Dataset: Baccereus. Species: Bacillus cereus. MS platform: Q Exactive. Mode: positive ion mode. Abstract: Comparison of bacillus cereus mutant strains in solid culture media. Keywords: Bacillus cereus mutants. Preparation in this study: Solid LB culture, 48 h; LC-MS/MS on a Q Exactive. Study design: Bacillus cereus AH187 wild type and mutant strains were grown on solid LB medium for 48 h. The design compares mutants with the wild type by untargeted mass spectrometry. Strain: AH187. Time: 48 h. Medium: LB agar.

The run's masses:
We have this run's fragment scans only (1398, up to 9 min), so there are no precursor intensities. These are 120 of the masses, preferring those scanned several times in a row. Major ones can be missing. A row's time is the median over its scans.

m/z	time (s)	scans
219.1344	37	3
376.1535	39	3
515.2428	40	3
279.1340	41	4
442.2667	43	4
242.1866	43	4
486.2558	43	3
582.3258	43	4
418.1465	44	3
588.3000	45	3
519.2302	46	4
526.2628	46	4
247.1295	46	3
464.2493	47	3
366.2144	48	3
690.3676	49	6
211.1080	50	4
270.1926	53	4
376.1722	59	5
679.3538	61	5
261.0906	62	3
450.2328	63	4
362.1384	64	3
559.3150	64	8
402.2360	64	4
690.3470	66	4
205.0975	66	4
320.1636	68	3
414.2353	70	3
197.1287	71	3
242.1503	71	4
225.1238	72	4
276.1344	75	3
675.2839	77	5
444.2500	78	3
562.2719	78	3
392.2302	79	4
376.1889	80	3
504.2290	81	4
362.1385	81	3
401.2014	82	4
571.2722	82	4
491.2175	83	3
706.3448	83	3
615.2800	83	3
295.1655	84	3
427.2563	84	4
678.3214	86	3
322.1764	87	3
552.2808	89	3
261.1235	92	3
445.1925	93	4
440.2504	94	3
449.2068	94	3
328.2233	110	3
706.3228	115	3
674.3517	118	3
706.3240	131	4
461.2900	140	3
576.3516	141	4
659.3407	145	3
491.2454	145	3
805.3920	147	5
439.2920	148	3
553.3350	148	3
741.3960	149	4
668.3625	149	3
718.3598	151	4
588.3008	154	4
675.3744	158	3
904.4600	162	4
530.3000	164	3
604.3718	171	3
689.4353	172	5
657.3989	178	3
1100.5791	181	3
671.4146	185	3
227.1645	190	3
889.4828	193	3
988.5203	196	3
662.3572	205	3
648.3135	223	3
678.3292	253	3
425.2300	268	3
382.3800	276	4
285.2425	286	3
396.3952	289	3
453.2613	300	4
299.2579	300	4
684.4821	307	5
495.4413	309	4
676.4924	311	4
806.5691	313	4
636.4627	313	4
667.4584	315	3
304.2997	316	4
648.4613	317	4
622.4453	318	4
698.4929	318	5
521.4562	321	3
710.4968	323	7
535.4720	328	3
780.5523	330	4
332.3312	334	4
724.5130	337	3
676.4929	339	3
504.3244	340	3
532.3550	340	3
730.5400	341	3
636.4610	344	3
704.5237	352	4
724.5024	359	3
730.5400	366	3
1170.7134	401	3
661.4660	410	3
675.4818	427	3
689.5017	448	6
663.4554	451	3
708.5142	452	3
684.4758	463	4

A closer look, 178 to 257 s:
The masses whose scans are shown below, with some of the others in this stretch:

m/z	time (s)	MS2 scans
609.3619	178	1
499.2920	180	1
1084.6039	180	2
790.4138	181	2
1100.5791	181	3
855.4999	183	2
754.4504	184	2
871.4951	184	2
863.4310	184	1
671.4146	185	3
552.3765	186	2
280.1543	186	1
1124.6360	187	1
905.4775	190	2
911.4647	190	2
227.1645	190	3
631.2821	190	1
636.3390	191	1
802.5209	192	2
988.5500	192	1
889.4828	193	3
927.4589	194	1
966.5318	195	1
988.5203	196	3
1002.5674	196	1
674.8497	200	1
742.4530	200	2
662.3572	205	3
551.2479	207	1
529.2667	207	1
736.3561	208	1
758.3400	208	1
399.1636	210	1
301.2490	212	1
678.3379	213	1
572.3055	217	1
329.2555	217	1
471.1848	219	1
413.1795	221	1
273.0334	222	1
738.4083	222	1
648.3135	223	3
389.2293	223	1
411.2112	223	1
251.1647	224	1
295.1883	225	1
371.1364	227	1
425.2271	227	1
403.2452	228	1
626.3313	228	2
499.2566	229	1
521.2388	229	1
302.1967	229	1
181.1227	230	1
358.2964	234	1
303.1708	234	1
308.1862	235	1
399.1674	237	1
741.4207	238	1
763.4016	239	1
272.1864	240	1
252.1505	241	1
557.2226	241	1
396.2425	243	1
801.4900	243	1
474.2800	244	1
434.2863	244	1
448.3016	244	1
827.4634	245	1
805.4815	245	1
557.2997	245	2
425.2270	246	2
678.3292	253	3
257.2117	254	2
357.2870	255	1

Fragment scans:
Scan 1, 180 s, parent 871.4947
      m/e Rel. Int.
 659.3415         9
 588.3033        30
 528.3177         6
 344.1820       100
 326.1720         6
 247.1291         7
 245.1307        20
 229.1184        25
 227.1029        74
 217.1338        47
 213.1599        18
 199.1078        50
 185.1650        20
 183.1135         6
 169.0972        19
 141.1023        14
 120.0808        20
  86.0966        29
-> C43H67N8O11+; most likely C43H66N8O11 as [M+H]+. No structure assigned. Confidence 0.81.
Peak assignments:
- 588.3033 C29H42N5O8+
- 229.1184 C10H17N2O4+
- 227.1029 C10H15N2O4+
- 217.1338 C13H17N2O+
- 213.1599 C11H21N2O2+
- 199.1078 C9H15N2O3+
- 185.1650 C10H21N2O+
- 183.1135 C9H15N2O2+
- 169.0972 C8H13N2O2+
- 141.1023 C7H13N2O+
- 120.0808 C8H10N+
- 86.0966 C5H12N+

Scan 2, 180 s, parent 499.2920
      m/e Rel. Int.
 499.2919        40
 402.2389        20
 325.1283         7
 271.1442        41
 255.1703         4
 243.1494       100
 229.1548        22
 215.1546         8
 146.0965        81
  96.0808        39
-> C27H39N4O5+; most likely C27H38N4O5 as [M+H]+. No structure assigned. Confidence 0.87.
Peak assignments:
- 499.2919 C27H39N4O5+ (precursor)
- 402.2389 C22H32N3O4+ loss of C5H7NO
- 325.1283 C17H17N4O3+
- 271.1442 C16H19N2O2+
- 243.1494 C15H19N2O+
- 229.1548 C11H21N2O3+
- 215.1546 C14H19N2+
- 146.0965 C10H12N+
- 96.0808 C6H10N+

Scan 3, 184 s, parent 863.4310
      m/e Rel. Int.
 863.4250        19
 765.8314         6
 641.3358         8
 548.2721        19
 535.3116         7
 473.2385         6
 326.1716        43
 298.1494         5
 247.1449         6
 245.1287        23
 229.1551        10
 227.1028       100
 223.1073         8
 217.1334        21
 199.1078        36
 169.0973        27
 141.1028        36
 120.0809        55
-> C43H59N8O11+; most likely C43H58N8O11 as [M+H]+. No structure assigned. Confidence 0.89.
Peak assignments:
- 863.4250 C43H59N8O11+ (precursor)
- 548.2721 C26H38N5O8+
- 298.1494 C11H24NO8+
- 247.1449 C14H19N2O2+
- 245.1287 C14H17N2O2+
- 229.1551 C11H21N2O3+
- 227.1028 C10H15N2O4+
- 223.1073 C11H15N2O3+
- 217.1334 C13H17N2O+
- 199.1078 C9H15N2O3+
- 169.0973 C8H13N2O2+
- 141.1028 C7H13N2O+
- 120.0809 C8H10N+

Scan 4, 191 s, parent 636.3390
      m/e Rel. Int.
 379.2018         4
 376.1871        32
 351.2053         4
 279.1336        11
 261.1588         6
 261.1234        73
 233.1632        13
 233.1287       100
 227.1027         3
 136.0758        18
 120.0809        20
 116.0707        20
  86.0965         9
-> C34H46N5O7+; most likely C34H45N5O7 as [M+H]+. No structure assigned. Confidence 0.98.
Structure candidates for C34H45N5O7 [M+H]+, most likely first:
- CCC(C)C(NC(=O)C(N)Cc1ccccc1)C(=O)N1CCCC1C(=O)NC(Cc1ccc(O)cc1)C(=O)N1CCCC1C(=O)O (in silico) 0.07
- CC(C)CC(NC(=O)C(N)Cc1ccccc1)C(=O)N1CCCC1C(=O)NC(Cc1ccc(O)cc1)C(=O)N1CCCC1C(=O)O (in silico) 0.05
- something else 0.88
Peak assignments:
- 379.2018 C23H27N2O3+
- 376.1871 C19H26N3O5+
- 279.1336 C14H19N2O4+
- 261.1234 C14H17N2O3+
- 233.1287 C13H17N2O2+
- 136.0758 C8H10NO+
- 120.0809 C8H10N+
- 116.0707 C5H10NO2+
- 86.0965 C5H12N+

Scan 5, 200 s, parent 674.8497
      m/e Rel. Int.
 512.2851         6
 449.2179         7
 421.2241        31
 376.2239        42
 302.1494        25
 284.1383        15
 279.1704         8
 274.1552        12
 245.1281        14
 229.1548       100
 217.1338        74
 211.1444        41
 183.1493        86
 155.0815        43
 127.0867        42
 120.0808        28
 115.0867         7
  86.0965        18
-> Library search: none. No formula scored well. By mass alone: 120.0808 C8H10N+, 115.0867 C5H11N2O+, 86.0965 C5H12N+. Commonly read as 120.0808 (phenylalanine immonium), 86.0965 (leucine or isoleucine immonium), though other structures fit.

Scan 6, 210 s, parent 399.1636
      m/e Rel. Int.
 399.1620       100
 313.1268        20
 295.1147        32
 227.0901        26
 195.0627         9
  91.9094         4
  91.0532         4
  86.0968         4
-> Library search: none. No formula scored well. By mass alone: 86.0968 C5H12N+.

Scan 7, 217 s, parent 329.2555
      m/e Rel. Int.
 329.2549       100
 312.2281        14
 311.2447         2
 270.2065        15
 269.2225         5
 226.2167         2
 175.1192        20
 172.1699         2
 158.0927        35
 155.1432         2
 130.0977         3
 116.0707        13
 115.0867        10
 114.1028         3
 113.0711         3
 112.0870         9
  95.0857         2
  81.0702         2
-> C10:0 N-Acyl Arginine, C16H32N4O3, [M+H]+, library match (level 2). SMILES CCCCCCCCCC(=O)NC(CCCN=C(N)N)C(=O)O.
Peak assignments:
- 329.2549 C16H33N4O3+ (precursor)
- 312.2281 C16H30N3O3+ loss of NH3
- 311.2447 C16H31N4O2+ loss of H2O
- 270.2065 C15H28NO3+ loss of CH5N3
- 269.2225 C15H29N2O2+ loss of CH4N2O
- 226.2167 C14H28NO+
- 175.1192 C6H15N4O2+
- 172.1699 C10H22NO+
- 158.0927 C6H12N3O2+
- 155.1432 C10H19O+
- 130.0977 C5H12N3O+
- 116.0707 C5H10NO2+
- 115.0867 C5H11N2O+
- 114.1028 C5H12N3+
- 113.0711 C5H9N2O+
- 112.0870 C5H10N3+
- 95.0857 C7H11+
- 81.0702 C6H9+

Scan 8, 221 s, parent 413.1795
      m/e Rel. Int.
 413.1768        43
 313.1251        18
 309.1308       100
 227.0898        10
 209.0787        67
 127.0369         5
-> C18H30NaO9+; most likely C18H30O9 as [M+Na]+. No structure assigned. This scan alone may not settle the call. Confidence 0.72.
Peak assignments:
- 413.1768 C18H30NaO9+ (precursor)
- 313.1251 C13H22NaO7+
- 309.1308 C14H22NaO6+
- 227.0898 C9H16NaO5+
- 209.0787 C9H14NaO4+
- 127.0369 C4H8NaO3+

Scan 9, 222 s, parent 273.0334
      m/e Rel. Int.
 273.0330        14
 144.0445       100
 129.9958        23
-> Likely Indolokine A5, O=C(O)c1csc(C(=O)c2c[nH]c3ccccc23)n1 (C13H8N2O3S, [M+H]+). Confidence 0.73.
Structure candidates for C13H8N2O3S [M+H]+, most likely first:
- Indolokine A5, O=C(O)c1csc(C(=O)c2c[nH]c3ccccc23)n1 0.73
- 1H-indole-3-carbonyl 1,3-thiazole-4-carboxylate, O=C(OC(=O)c1c[nH]c2ccccc12)c1cscn1 0.03
- something else 0.24
Peak assignments:
- 273.0330 C13H9N2O3S+ (precursor)
- 144.0445 C9H6NO+
- 129.9958 C4H4NO2S+

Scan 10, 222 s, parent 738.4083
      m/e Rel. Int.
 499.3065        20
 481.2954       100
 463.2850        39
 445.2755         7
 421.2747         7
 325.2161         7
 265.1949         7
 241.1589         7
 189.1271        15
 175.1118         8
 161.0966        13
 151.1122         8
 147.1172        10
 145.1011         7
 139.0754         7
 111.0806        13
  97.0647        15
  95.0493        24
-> Formula C38H56O13, ion [M+NH4]+. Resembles Cucurbitacin B 2-O-beta-D-glucoside (CC(=O)OC(C)(C)C=CC(=O)C(C)(O)C1C(O)CC2(C)C3CC=C4C(CC(OC5OC(CO)C(O)C(O)C5O)C(=O)C4(C)C)C3(C)C(=O)CC12C) but not peak for peak; possibly an isomer.
Peak assignments:
- 499.3065 C30H43O6+
- 481.2954 C30H41O5+
- 421.2747 C28H37O3+
- 325.2161 C22H29O2+
- 265.1949 C20H25+
- 241.1589 C17H21O+
- 189.1271 C13H17O+
- 175.1118 C12H15O+
- 161.0966 C11H13O+
- 151.1122 C10H15O+
- 139.0754 C8H11O2+
- 111.0806 C7H11O+
- 97.0647 C6H9O+
- 95.0493 C6H7O+

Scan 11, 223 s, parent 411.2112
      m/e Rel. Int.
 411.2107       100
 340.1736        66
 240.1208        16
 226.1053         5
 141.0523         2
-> C18H32N2NaO7+; most likely C18H32N2O7 as [M+Na]+. No structure assigned. Confidence 0.83.
Peak assignments:
- 411.2107 C18H32N2NaO7+ (precursor)
- 340.1736 C15H27NNaO6+ loss of C3H5NO
- 240.1208 C10H19NNaO4+
- 226.1053 C9H17NNaO4+

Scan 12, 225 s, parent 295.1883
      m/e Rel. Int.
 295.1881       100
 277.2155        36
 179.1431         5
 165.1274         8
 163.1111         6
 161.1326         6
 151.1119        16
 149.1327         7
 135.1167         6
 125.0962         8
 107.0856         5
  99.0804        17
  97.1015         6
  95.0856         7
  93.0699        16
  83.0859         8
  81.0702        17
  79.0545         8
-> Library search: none. No formula scored well. By mass alone: 135.1167 C10H15+, 97.1015 C7H13+, 95.0856 C7H11+, 93.0699 C7H9+, 83.0859 C6H11+, 81.0702 C6H9+, 79.0545 C6H7+.

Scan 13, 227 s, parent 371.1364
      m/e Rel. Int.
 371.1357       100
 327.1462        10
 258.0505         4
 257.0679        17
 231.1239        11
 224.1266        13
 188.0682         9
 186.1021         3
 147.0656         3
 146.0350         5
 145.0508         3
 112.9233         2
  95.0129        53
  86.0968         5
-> Tentative composition C18H19N4O5+. Confidence 0.51.
Peak assignments:
- 371.1357 C18H19N4O5+ (precursor)
- 327.1462 C17H19N4O3+ loss of CO2
- 258.0505 C12H8N3O4+
- 257.0679 C12H9N4O3+
- 231.1239 C12H15N4O+
- 186.1021 C11H12N3+
- 147.0656 C6H11O4+
- 146.0350 C7H4N3O+
- 145.0508 C7H5N4+
- 95.0129 C5H3O2+
- 86.0968 C5H12N+

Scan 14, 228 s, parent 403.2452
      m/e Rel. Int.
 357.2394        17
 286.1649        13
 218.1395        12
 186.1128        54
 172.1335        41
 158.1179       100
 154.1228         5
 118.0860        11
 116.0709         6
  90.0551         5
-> C19H35N2O7+; most likely C19H34N2O7 as [M+H]+. No structure assigned. Confidence 0.75.
Peak assignments:
- 357.2394 C18H33N2O5+ loss of CH2O2
- 286.1649 C14H24NO5+
- 218.1395 C10H20NO4+
- 186.1128 C9H16NO3+
- 172.1335 C9H18NO2+
- 158.1179 C8H16NO2+
- 154.1228 C9H16NO+
- 118.0860 C5H12NO2+
- 116.0709 C5H10NO2+
- 90.0551 C3H8NO2+

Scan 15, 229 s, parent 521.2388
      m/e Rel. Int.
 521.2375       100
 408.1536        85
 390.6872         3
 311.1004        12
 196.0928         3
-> Tentative composition C26H34N4NaO6+. This scan alone may not settle the call. Confidence 0.77.

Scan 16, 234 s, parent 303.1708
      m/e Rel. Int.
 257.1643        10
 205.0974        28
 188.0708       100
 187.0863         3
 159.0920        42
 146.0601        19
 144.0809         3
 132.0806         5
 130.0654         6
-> C17H23N2O3+; most likely C17H22N2O3 as [M+H]+. No structure assigned. Confidence 1.00.
Structure candidates for C17H22N2O3 [M+H]+, most likely first:
- 2-(hexanoylamino)-3-(1H-indol-3-yl)propanoic acid, CCCCCC(=O)NC(Cc1c[nH]c2ccccc12)C(=O)O (in silico) 0.09
- 3-(1H-indol-3-yl)-2-(3-methylpentanoylamino)propanoic acid, CCC(C)CC(=O)NC(Cc1c[nH]c2ccccc12)C(=O)O 0.08
- CC(C)C(C)C(=O)NC(Cc1c[nH]c2ccccc12)C(=O)O 0.07
- something else 0.76
Peak assignments:
- 257.1643 C16H21N2O+ loss of CH2O2
- 205.0974 C11H13N2O2+ loss of C6H10O
- 188.0708 C11H10NO2+
- 159.0920 C10H11N2+
- 146.0601 C9H8NO+
- 132.0806 C9H10N+
- 130.0654 C9H8N+

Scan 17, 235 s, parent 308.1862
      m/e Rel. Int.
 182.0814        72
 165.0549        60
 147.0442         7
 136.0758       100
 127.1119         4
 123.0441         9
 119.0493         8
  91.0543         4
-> [M+H]+, C17H25NO4, c1(CC(NC(=O)CCCCCCC)C(=O)O)ccc(O)cc1, Tyr-C8:0 [level 2].
Peak assignments:
- 182.0814 C9H12NO3+
- 165.0549 C9H9O3+
- 147.0442 C9H7O2+
- 136.0758 C8H10NO+ tyrosine immonium
- 127.1119 C8H15O+
- 123.0441 C7H7O2+
- 119.0493 C8H7O+
- 91.0543 C7H7+ benzyl/tropylium

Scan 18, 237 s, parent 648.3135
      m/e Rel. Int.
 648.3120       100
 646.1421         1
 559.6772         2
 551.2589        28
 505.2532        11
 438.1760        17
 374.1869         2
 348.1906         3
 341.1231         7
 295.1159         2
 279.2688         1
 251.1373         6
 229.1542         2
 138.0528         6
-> C31H43N7NaO7+; most likely C31H43N7O7 as [M+Na]+. No structure assigned. Confidence 0.97. Class: Polypeptides.
Peak assignments:
- 648.3120 C31H43N7NaO7+ (precursor)
- 505.2532 C25H34N6NaO4+
- 279.2688 C19H35O+
- 251.1373 C11H20N2NaO3+
- 229.1542 C11H21N2O3+

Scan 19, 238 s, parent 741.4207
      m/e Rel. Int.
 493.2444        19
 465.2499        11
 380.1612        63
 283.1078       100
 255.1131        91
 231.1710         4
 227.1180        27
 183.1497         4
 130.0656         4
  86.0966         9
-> Tentative composition C38H57N6O9+. This ion alone may not settle the call. Confidence 0.72.
Peak assignments:
- 380.1612 C21H22N3O4+
- 283.1078 C16H15N2O3+
- 255.1131 C15H15N2O2+
- 227.1180 C14H15N2O+
- 86.0966 C5H12N+

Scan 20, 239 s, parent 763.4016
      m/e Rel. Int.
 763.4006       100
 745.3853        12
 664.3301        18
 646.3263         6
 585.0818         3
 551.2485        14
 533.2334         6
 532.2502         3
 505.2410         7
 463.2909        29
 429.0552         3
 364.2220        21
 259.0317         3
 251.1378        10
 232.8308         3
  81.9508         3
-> C38H56N6NaO9+; most likely C38H56N6O9 as [M+Na]+. No structure assigned. Confidence 0.72.
Peak assignments:
- 763.4006 C38H56N6NaO9+ (precursor)
- 664.3301 C33H47N5NaO8+ loss of C5H9NO
- 646.3263 C35H44N5O7+

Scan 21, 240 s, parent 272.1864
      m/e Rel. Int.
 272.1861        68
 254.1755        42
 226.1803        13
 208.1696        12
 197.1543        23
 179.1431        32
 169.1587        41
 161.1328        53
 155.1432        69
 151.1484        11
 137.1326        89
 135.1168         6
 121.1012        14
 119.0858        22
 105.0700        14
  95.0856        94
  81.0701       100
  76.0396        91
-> Tentatively the lipid FA 12:1;O amide of glycine (C14H25NO4, [M+H]+). Confidence 0.63.
Peak assignments:
- 272.1861 C14H26NO4+ (precursor)
- 254.1755 C14H24NO3+ loss of H2O
- 226.1803 C13H24NO2+ loss of CH2O2
- 208.1696 C13H22NO+ loss of CH2O2 + H2O
- 197.1543 C12H21O2+ loss of C2H5NO2
- 179.1431 C12H19O+ loss of C2H7NO3
- 169.1587 C11H21O+
- 161.1328 C12H17+
- 155.1432 C10H19O+
- 151.1484 C11H19+
- 137.1326 C10H17+
- 135.1168 C10H15+
- 121.1012 C9H13+
- 119.0858 C9H11+
- 105.0700 C8H9+
- 95.0856 C7H11+
- 81.0701 C6H9+
- 76.0396 C2H6NO2+

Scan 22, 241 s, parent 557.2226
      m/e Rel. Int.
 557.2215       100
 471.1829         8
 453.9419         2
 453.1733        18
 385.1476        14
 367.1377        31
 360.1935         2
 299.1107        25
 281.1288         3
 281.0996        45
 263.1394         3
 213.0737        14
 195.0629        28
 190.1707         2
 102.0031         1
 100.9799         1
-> Likely CC(O)CC(=O)OC(C)CC(=O)OC(C)CC(=O)OC(C)CC(=O)OC(C)CC(=O)OC(C)CC(=O)O (C24H38O13, [M+Na]+). Confidence 0.79. Class: Carboxylic acids and derivatives.
Structure candidates for C24H38O13 [M+Na]+, most likely first:
- CC(O)CC(=O)OC(C)CC(=O)OC(C)CC(=O)OC(C)CC(=O)OC(C)CC(=O)OC(C)CC(=O)O 0.79
- something else 0.21
Peak assignments:
- 557.2215 C24H38NaO13+ (precursor)
- 471.1829 C20H32NaO11+ loss of C4H6O2
- 299.1107 C12H20NaO7+
- 281.0996 C12H18NaO6+
- 213.0737 C8H14NaO5+
- 195.0629 C8H12NaO4+

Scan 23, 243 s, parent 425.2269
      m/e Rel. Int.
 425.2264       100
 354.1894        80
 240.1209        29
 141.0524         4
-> C19H34N2NaO7+; most likely C19H34N2O7 as [M+Na]+. No structure assigned. Confidence 0.77. Class: Peptidomimetics.
Structure candidates for C19H34N2O7 [M+Na]+, most likely first:
- CC(C)CC(OC(=O)C(NC(=O)C(O)C(C)C)C(C)C)C(=O)NC(C)C(=O)O 0.35
- something else 0.65
Peak assignments:
- 425.2264 C19H34N2NaO7+ (precursor)
- 354.1894 C16H29NNaO6+ loss of C3H5NO
- 240.1209 C10H19NNaO4+
- 141.0524 C5H10NaO3+

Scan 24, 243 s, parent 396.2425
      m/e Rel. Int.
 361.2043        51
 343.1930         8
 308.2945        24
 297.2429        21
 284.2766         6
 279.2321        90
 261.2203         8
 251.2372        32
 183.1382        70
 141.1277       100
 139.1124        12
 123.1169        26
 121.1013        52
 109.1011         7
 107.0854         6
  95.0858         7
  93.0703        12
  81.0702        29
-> Tentative composition C18H38NO6S+. This scan alone may not settle the call. Confidence 0.68.
Structure candidates for C18H34O6S [M+NH4]+, most likely first:
- 9-(3-heptyloxiran-2-yl)-9-sulfononanoic acid, CCCCCCCC1OC1C(CCCCCCCC(=O)O)S(=O)(=O)O 0.05
- 8-(3-octyloxiran-2-yl)-8-sulfooctanoic acid, CCCCCCCCC1OC1C(CCCCCCC(=O)O)S(=O)(=O)O 0.03
- 8-(4-heptyl-2-sulfooxetan-2-yl)octanoic acid, CCCCCCCC1CC(CCCCCCCC(=O)O)(S(=O)(=O)O)O1 0.03
- something else 0.89
Peak assignments:
- 361.2043 C18H33O5S+ loss of H2O + NH3
- 343.1930 C18H31O4S+ loss of 2 H2O + NH3
- 297.2429 C18H33O3+
- 251.2372 C17H31O+
- 183.1382 C11H19O2+
- 141.1277 C9H17O+
- 139.1124 C9H15O+
- 123.1169 C9H15+
- 121.1013 C9H13+
- 109.1011 C8H13+
- 107.0854 C8H11+
- 95.0858 C7H11+
- 93.0703 C7H9+
- 81.0702 C6H9+

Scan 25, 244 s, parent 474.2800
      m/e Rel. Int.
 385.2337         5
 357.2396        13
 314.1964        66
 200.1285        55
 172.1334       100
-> Tentative composition C22H40N3O8+. Confidence 0.65.
Peak assignments:
- 385.2337 C19H33N2O6+ loss of C3H7NO2
- 357.2396 C18H33N2O5+
- 314.1964 C16H28NO5+
- 200.1285 C10H18NO3+
- 172.1334 C9H18NO2+

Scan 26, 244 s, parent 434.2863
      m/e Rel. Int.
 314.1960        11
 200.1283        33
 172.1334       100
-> C20H40N3O7+; most likely C20H36N2O7 as [M+NH4]+. No structure assigned. Confidence 0.77.
Peak assignments:
- 314.1960 C16H28NO5+
- 200.1283 C10H18NO3+
- 172.1334 C9H18NO2+

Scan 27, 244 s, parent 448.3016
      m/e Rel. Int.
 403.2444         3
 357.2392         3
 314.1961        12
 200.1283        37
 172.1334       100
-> C21H42N3O7+; most likely C21H38N2O7 as [M+NH4]+. No structure assigned. Confidence 0.90.
Peak assignments:
- 314.1961 C16H28NO5+
- 200.1283 C10H18NO3+
- 172.1334 C9H18NO2+

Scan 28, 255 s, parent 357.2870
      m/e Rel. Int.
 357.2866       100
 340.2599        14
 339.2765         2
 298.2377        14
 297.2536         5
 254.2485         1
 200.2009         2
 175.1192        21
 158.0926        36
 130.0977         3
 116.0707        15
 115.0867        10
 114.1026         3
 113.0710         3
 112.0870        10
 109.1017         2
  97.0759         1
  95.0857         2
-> C18H36N4O3, seen as [M+H]+. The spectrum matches Arg-C12:0, CCCCCCCCCCCC(=O)NC(CCCN=C(N)N)C(=O)O (MSI level 2). Chain isomers are possible. Compound class: Carboxylic acids and derivatives.
Peak assignments:
- 357.2866 C18H37N4O3+ (precursor)
- 340.2599 C18H34N3O3+ loss of NH3
- 339.2765 C18H35N4O2+ loss of H2O
- 298.2377 C17H32NO3+ loss of CH5N3
- 297.2536 C17H33N2O2+ loss of CH4N2O
- 254.2485 C16H32NO+
- 200.2009 C12H26NO+
- 175.1192 C6H15N4O2+
- 158.0926 C6H12N3O2+
- 130.0977 C5H12N3O+
- 116.0707 C5H10NO2+
- 115.0867 C5H11N2O+
- 114.1026 C5H12N3+
- 113.0710 C5H9N2O+
- 112.0870 C5H10N3+
- 109.1017 C8H13+
- 97.0759 C5H9N2+
- 95.0857 C7H11+

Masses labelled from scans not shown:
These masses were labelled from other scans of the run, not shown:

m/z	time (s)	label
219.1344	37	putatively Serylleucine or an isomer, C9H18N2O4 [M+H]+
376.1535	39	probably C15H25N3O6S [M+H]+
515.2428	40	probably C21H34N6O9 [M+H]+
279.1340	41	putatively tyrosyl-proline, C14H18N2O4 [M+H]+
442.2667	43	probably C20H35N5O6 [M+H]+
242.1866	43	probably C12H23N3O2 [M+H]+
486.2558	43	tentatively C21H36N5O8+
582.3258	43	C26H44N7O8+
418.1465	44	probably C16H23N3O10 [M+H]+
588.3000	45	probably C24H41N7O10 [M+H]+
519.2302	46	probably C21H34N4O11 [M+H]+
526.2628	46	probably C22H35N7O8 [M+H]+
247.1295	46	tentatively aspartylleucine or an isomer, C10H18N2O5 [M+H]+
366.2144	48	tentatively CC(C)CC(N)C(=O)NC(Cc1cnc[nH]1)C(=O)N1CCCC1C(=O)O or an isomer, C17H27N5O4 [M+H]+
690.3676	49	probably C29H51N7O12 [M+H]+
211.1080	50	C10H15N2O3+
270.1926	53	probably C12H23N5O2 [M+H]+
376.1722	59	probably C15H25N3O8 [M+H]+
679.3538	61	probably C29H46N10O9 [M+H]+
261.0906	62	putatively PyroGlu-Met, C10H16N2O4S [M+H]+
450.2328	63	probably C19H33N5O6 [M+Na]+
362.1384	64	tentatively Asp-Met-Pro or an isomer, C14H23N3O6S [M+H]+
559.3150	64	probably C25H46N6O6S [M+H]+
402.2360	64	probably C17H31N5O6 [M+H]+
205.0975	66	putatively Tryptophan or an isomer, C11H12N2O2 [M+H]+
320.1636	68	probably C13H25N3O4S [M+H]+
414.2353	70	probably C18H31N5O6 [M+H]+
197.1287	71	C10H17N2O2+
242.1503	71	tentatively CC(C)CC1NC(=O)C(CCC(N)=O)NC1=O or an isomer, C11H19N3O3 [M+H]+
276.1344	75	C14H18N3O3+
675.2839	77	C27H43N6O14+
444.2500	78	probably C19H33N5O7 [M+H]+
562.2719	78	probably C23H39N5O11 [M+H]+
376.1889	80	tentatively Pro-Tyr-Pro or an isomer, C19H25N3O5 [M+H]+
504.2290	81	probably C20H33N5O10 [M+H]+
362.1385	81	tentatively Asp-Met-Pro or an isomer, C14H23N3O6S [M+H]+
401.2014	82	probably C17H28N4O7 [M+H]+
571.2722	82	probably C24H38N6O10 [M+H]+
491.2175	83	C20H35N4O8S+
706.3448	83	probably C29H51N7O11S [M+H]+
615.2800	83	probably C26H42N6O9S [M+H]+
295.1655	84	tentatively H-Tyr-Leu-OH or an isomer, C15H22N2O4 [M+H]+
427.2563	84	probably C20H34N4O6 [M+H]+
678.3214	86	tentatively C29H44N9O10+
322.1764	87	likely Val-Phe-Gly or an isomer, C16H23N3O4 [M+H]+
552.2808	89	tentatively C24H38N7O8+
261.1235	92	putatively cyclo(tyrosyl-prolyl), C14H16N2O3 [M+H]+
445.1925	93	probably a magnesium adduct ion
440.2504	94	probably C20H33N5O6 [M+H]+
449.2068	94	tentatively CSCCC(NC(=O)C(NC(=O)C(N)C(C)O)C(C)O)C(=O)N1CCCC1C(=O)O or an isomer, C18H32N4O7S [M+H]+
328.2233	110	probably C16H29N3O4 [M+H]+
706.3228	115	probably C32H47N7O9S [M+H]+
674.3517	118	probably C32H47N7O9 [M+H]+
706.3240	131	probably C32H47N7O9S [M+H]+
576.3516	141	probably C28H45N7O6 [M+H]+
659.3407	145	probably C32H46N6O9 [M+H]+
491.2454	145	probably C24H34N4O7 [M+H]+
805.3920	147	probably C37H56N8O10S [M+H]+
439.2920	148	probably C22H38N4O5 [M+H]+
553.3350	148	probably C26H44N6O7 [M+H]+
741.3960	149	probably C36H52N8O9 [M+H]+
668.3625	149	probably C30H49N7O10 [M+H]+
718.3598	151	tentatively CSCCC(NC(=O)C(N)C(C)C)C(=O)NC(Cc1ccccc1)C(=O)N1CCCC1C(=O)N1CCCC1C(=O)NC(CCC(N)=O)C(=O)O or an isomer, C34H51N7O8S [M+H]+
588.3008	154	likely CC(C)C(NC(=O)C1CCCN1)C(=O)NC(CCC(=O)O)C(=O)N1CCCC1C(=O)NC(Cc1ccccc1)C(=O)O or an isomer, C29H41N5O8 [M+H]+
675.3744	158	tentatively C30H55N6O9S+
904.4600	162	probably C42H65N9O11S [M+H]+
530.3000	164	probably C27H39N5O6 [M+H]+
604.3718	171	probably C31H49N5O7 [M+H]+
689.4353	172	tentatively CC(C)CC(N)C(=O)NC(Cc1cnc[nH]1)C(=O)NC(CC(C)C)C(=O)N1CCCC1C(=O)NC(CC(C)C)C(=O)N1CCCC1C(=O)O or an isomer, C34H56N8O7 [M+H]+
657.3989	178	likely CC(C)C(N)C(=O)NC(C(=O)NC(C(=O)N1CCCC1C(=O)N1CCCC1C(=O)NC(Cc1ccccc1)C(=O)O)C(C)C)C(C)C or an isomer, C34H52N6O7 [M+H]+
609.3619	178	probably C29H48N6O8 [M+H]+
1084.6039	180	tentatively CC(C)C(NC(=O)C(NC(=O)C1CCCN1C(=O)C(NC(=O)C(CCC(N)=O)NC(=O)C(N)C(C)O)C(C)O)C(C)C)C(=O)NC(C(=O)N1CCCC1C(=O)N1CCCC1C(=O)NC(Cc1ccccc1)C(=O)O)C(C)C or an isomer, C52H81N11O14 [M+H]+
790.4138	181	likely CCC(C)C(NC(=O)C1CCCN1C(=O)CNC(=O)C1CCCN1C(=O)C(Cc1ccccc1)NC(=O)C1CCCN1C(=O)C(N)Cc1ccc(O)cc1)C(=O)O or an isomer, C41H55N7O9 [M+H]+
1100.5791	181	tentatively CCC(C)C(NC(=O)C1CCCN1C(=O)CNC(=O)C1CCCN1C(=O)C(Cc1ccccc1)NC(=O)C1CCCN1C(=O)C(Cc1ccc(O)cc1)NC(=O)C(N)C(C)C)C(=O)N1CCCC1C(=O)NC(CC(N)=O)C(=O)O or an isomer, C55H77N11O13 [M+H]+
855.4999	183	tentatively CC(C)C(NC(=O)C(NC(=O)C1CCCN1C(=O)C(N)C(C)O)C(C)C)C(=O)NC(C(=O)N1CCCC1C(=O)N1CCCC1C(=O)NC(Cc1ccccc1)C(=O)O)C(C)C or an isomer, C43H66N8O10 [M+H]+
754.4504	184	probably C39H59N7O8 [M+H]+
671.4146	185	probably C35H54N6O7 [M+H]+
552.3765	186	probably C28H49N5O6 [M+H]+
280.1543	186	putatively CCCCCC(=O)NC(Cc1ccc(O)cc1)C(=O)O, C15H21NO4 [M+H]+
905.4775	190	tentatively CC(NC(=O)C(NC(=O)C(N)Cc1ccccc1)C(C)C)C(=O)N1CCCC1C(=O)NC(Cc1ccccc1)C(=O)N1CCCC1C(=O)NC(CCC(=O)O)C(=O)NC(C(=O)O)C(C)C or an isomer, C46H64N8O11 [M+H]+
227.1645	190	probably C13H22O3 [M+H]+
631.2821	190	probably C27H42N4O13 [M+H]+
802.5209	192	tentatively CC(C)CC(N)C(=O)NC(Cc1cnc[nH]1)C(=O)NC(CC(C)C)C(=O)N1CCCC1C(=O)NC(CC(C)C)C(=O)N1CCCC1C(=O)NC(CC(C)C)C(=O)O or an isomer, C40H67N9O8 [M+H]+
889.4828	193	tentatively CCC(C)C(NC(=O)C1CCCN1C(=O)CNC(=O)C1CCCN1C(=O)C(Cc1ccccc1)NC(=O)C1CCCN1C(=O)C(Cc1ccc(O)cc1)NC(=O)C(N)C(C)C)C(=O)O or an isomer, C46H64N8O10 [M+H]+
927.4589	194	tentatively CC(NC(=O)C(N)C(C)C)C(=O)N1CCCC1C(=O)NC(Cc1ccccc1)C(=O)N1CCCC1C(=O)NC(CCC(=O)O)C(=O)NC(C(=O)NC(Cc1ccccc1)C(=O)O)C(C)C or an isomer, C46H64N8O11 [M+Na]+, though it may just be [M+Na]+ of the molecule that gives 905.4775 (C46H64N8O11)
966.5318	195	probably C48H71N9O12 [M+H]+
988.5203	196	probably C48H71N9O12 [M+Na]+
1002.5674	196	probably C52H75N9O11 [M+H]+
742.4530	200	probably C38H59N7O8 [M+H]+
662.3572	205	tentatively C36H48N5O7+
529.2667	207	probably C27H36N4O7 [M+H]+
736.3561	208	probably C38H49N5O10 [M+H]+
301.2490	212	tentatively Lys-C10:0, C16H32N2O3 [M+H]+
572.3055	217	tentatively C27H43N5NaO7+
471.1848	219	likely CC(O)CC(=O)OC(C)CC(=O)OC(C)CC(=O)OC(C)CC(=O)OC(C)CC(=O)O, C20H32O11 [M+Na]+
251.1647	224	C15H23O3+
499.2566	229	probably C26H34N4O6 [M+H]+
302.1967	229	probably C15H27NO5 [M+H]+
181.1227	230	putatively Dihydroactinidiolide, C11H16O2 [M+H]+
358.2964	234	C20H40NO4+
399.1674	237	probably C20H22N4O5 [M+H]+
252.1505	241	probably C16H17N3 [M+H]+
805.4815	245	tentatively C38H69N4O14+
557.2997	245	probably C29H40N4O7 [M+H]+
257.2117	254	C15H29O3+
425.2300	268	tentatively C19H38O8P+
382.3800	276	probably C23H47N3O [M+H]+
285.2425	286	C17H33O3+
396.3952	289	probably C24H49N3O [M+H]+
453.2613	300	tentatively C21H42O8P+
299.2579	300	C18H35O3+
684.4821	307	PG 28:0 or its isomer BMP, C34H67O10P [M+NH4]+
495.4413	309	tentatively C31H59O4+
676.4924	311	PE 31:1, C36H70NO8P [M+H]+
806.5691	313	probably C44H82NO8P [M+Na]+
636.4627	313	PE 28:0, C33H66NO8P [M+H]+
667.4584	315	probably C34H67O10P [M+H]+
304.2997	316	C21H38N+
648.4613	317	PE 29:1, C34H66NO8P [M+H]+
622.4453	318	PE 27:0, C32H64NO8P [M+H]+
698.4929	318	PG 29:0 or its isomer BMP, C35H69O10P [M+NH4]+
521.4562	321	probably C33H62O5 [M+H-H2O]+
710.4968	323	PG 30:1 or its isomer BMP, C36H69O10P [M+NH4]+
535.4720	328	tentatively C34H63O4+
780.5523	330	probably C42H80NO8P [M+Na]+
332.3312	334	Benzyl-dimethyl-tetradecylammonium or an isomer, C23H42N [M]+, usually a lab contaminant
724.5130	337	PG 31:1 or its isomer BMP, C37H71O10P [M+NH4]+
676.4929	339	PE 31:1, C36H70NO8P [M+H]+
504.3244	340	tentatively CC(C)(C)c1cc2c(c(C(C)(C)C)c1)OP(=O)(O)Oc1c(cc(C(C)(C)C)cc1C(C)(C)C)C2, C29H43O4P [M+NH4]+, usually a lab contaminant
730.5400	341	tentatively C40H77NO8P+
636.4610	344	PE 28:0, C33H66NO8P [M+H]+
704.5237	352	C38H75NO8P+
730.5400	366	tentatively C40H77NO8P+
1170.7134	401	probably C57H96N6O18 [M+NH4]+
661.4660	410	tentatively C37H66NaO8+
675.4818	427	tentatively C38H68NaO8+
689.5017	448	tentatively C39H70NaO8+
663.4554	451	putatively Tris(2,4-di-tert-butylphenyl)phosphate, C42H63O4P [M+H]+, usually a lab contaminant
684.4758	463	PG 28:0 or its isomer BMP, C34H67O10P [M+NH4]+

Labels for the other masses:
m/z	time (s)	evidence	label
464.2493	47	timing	probably [M+Na]+ of the molecule that gives 442.2667 (C20H35N5O6)
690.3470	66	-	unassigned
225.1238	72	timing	probably [M+H-NH3]+ of the molecule that gives 242.1503 (tentatively CC(C)CC1NC(=O)C(CCC(N)=O)NC1=O or an isomer)
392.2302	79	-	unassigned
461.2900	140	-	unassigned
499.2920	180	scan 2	probably C27H38N4O5 [M+H]+
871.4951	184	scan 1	probably C43H66N8O11 [M+H]+
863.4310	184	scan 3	probably C43H58N8O11 [M+H]+
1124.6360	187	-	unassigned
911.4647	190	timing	probably [M+Na]+ of the molecule that gives 889.4828 (C46H64N8O10)
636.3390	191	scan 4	probably C34H45N5O7 [M+H]+
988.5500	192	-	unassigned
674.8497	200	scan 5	unassigned
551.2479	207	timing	probably [M+Na]+ of the molecule that gives 529.2667 (C27H36N4O7)
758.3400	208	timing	probably [M+Na]+ of the molecule that gives 736.3561 (C38H49N5O10)
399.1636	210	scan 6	unassigned
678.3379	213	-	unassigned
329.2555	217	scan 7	putatively C10:0 N-Acyl Arginine, C16H32N4O3 [M+H]+
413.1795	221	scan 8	probably C18H30O9 [M+Na]+
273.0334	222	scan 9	likely Indolokine A5, C13H8N2O3S [M+H]+
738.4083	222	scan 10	tentatively Cucurbitacin B 2-O-beta-D-glucoside or an isomer, C38H56O13 [M+NH4]+
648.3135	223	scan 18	probably C31H43N7O7 [M+Na]+
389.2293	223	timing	probably [M+H]+ of the molecule that gives 411.2112 (C18H32N2O7)
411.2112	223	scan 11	probably C18H32N2O7 [M+Na]+
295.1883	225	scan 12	unassigned
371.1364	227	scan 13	tentatively C18H19N4O5+
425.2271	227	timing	probably [M+Na]+ of the molecule that gives 403.2452 (C19H34N2O7)
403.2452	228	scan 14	probably C19H34N2O7 [M+H]+
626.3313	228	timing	probably [M+H]+ of the molecule that gives 648.3135 (C31H43N7O7)
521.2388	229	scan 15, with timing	probably [M+Na]+ of the molecule that gives 499.2566 (C26H34N4O6)
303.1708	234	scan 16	probably C17H22N2O3 [M+H]+
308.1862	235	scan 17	putatively Tyr-C8:0, C17H25NO4 [M+H]+
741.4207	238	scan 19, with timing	probably [M+H]+ of the molecule that gives 763.4016 (C38H56N6O9)
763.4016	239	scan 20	probably C38H56N6O9 [M+Na]+
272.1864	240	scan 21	tentatively FA 12:1;O amide of glycine, C14H25NO4 [M+H]+
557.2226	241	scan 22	likely CC(O)CC(=O)OC(C)CC(=O)OC(C)CC(=O)OC(C)CC(=O)OC(C)CC(=O)OC(C)CC(=O)O, C24H38O13 [M+Na]+, usually a lab contaminant
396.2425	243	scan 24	tentatively C18H38NO6S+
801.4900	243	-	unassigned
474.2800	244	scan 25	tentatively C22H40N3O8+
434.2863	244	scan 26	probably C20H36N2O7 [M+NH4]+
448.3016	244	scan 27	probably C21H38N2O7 [M+NH4]+
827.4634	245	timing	probably [2M+Na]+ of the molecule that gives 425.2270 (C19H34N2O7)
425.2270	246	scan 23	probably C19H34N2O7 [M+Na]+
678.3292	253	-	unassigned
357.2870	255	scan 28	putatively Arg-C12:0 or an isomer, C18H36N4O3 [M+H]+
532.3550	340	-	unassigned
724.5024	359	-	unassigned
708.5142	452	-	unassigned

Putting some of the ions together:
- At 43 s, 2 masses probably come from one molecule, C20H35N5O6: 442.2667 [M+H]+ and 464.2493 [M+Na]+.
- At 71 s, 2 masses probably come from one molecule, tentatively CC(C)CC1NC(=O)C(CCC(N)=O)NC1=O or an isomer (C11H19N3O3): 242.1503 [M+H]+ and 225.1238 [M+H-NH3]+.
- At 193 s, 2 masses probably come from one molecule, tentatively CCC(C)C(NC(=O)C1CCCN1C(=O)CNC(=O)C1CCCN1C(=O)C(Cc1ccccc1)NC(=O)C1CCCN1C(=O)C(Cc1ccc(O)cc1)NC(=O)C(N)C(C)C)C(=O)O or an isomer (C46H64N8O10): 889.4828 [M+H]+ and 911.4647 [M+Na]+.
- At 207 s, 2 masses probably come from one molecule, C27H36N4O7: 529.2667 [M+H]+ and 551.2479 [M+Na]+.
- At 208 s, 2 masses probably come from one molecule, C38H49N5O10: 736.3561 [M+H]+ and 758.3400 [M+Na]+.
- At 223 s, 2 masses probably come from one molecule, C31H43N7O7: 648.3135 [M+Na]+ and 626.3313 [M+H]+.
- At 223 s, 2 masses probably come from one molecule, C18H32N2O7: 411.2112 [M+Na]+ and 389.2293 [M+H]+.
- At 228 s, 2 masses probably come from one molecule, C19H34N2O7: 403.2452 [M+H]+ and 425.2271 [M+Na]+.
- At 229 s, 2 masses probably come from one molecule, C26H34N4O6: 499.2566 [M+H]+ and 521.2388 [M+Na]+.
- At 239 s, 2 masses probably come from one molecule, C38H56N6O9: 763.4016 [M+Na]+ and 741.4207 [M+H]+.
- At 246 s, 2 masses probably come from one molecule, C19H34N2O7: 425.2270 [M+Na]+ and 827.4634 [2M+Na]+.